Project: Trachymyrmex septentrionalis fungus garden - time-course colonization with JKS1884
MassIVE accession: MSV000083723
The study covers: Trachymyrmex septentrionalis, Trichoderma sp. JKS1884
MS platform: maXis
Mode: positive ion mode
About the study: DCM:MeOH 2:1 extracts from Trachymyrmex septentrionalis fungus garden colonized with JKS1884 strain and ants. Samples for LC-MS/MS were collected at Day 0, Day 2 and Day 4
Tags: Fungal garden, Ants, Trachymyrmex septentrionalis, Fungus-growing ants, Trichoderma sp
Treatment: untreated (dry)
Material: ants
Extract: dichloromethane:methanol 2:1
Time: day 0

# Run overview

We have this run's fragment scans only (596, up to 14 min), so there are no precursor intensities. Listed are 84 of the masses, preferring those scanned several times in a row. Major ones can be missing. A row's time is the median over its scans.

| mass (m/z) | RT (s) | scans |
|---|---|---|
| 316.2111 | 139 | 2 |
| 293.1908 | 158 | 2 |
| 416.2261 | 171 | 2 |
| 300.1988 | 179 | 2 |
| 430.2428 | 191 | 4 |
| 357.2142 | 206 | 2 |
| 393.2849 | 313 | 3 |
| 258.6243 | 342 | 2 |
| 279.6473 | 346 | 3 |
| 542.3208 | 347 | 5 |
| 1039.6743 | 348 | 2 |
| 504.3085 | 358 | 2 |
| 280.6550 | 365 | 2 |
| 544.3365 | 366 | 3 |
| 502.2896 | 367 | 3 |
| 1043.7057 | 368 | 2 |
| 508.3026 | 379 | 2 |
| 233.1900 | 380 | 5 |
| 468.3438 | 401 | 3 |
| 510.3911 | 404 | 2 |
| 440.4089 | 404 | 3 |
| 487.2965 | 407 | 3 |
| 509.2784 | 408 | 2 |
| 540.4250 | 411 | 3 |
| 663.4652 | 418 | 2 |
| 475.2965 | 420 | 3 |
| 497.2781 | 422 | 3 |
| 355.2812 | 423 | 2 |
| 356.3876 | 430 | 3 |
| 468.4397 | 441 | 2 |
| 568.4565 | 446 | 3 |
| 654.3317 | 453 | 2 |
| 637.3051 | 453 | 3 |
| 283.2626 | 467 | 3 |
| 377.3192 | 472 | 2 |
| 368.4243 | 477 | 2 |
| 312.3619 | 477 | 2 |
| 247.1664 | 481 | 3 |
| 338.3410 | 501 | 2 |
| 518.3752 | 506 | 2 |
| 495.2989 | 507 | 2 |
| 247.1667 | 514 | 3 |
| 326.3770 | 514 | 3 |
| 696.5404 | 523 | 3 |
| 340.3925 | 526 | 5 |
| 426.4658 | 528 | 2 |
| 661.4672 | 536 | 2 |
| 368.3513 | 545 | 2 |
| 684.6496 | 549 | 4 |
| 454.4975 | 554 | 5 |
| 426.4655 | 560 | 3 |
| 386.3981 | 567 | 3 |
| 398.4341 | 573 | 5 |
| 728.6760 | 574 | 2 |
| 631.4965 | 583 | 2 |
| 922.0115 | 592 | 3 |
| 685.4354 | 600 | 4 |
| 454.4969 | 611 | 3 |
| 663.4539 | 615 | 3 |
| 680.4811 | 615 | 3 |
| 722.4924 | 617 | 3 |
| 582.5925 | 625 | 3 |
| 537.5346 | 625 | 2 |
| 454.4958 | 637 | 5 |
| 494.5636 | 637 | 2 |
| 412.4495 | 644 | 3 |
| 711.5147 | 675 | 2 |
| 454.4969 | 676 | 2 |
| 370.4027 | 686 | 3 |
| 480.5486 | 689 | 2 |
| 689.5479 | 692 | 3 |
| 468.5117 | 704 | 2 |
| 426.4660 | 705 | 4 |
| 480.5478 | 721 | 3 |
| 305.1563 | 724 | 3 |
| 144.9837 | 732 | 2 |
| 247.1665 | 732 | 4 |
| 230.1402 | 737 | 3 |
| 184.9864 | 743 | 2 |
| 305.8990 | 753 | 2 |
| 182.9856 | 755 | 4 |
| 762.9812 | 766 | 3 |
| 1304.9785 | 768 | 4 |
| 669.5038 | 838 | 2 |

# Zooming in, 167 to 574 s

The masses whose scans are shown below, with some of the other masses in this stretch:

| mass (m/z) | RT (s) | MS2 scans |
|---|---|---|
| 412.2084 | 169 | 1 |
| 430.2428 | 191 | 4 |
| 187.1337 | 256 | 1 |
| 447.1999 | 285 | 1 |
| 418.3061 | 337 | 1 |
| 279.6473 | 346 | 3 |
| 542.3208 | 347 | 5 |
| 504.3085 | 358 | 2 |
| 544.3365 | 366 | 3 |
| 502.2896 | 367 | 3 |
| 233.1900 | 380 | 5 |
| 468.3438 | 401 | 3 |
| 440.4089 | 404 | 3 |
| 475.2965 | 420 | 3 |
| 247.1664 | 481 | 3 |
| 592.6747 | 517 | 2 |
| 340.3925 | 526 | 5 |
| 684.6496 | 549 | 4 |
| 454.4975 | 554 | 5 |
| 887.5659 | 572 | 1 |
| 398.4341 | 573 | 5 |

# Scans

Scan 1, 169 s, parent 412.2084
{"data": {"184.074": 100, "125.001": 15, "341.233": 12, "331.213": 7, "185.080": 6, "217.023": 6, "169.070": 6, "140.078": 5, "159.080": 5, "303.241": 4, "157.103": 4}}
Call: Ion formula probably C17H35NO8P+. (p = 0.61).
Fragment ions: m/z 125.001 C2H6O4P+; m/z 159.080 C11H11O+; m/z 184.074 C5H15NO4P+

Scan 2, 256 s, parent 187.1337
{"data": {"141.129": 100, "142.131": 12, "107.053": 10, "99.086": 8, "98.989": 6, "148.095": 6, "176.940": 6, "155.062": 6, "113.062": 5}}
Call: Neutral losses: CH2O2 to 141.129. Small ions: 141.129 C9H17O+.

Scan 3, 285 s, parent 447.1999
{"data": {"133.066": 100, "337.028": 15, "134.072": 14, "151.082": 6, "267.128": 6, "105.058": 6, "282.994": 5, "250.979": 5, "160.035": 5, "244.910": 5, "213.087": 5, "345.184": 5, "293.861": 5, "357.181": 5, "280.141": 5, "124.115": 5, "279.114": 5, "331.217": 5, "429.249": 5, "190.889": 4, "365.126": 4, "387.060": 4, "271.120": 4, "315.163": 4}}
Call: Ion formula probably C24H31O8+. (p = 0.62).
Fragment ions: m/z 133.066 C9H9O+; m/z 271.120 C13H19O6+; m/z 315.163 C19H23O4+; m/z 365.126 C18H21O8+ loss of C6H10
Chance of each structure for C24H30O8 [M+H]+: O=C(CCc1ccc(O)cc1)CC(CCc1ccc(O)cc1)OC1OCC(O)C(O)C1O 11%; other 89%

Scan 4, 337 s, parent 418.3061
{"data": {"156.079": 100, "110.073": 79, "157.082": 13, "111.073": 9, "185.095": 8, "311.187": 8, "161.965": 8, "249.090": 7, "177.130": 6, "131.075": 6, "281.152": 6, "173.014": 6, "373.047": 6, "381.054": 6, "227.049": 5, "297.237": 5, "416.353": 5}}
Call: Formula candidates: C22H45NO4P+, score 0.19. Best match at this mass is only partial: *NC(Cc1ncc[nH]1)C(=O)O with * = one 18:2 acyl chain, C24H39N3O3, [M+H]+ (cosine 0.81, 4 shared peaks).

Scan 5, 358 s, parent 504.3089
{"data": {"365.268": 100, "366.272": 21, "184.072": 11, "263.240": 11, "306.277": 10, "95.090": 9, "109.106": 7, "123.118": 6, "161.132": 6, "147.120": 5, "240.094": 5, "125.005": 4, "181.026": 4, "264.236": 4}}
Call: Ion formula probably C25H47NO7P+. A better scan would help confirm this.

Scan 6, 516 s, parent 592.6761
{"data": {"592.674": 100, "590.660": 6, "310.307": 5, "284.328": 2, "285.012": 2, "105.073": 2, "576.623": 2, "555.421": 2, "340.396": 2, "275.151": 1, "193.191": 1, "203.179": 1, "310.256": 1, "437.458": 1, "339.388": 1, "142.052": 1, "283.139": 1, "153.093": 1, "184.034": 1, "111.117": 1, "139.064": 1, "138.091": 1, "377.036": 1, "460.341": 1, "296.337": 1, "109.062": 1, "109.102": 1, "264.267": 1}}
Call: Small ions: 111.117 C8H15+, 109.102 C8H13+.

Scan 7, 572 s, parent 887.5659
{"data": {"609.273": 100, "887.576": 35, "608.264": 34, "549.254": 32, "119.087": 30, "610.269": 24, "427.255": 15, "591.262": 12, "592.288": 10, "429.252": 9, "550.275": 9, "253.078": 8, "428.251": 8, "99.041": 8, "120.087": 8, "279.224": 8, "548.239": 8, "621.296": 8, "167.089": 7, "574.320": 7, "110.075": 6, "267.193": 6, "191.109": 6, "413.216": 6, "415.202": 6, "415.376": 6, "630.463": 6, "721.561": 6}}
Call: Ion formula probably C55H75N4O6+. (p = 0.81). Likely class: Tetrapyrroles and derivatives.
Fragment ions: m/z 119.087 C9H11+; m/z 267.193 C11H27N2O5+; m/z 427.255 C20H35N4O6+; m/z 429.252 C23H33N4O4+; m/z 549.254 C33H33N4O4+; m/z 550.275 C34H36N3O4+; m/z 574.320 C35H44NO6+; m/z 591.262 C35H35N4O5+; m/z 608.264 C35H36N4O6+•; m/z 609.273 C35H37N4O6+; m/z 621.296 C38H41N2O6+; m/z 887.576 C55H75N4O6+ (precursor)
Chance of each structure for C55H74N4O6 [M+H]+: Bacteriochlorophyll B, CC=C1c2cc3[nH]c4c(c3C)C(=O)C(C(=O)OC)c4c3nc(cc4[nH]c(cc(n2)C1C)c(C(C)=O)c4C)C(C)C3CCC(=O)OCC=C(C)CCCC(C)CCCC(C)CCCC(C)C 15%; C=Cc1c2[nH]c(c1C)C=C1NC(=C3c4[nH]c(c(C)c4C(=O)C3C(=O)OC)C=c3[nH]c(c(C=O)c3CC)=C2)C(CCC(=O)OCC=C(C)CCCC(C)CCCC(C)CCCC(C)C)C1C 5%; C=Cc1c(=CO)c2cc3nc(c4c5nc(cc6[nH]c(cc1[nH]2)c(C)c6CC)=C(C)C5=C(O)C4C(=O)OC)C(CCC(=O)OCC=C(C)CCCC(C)CCCC(C)CCCC(C)C)C3C 4%; other 76%

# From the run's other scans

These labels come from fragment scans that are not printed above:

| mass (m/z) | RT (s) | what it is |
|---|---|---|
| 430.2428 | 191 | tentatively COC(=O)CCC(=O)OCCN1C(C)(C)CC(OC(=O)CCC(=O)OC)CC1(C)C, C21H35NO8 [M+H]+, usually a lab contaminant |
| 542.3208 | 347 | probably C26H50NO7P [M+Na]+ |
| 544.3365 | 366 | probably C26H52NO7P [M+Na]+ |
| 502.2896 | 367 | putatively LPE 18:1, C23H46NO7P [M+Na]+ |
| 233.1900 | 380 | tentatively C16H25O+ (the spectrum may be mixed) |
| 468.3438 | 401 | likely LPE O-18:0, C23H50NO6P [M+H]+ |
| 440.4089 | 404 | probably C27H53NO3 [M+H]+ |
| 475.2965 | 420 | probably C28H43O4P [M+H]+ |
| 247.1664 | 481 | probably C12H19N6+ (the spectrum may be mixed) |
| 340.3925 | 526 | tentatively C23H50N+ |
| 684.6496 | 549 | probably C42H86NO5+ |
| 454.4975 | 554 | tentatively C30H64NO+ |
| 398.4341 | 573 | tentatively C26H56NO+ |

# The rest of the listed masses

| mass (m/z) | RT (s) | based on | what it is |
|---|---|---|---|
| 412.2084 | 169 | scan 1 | tentatively C17H35NO8P+ |
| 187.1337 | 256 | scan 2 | unknown |
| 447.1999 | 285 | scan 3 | tentatively C24H31O8+ |
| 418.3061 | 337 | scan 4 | unknown |
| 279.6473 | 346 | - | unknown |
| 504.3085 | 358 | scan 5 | tentatively C25H47NO7P+ |
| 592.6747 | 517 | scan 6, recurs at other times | unknown (perhaps background, or a peak's tail) |
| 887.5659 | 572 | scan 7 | tentatively C55H75N4O6+ |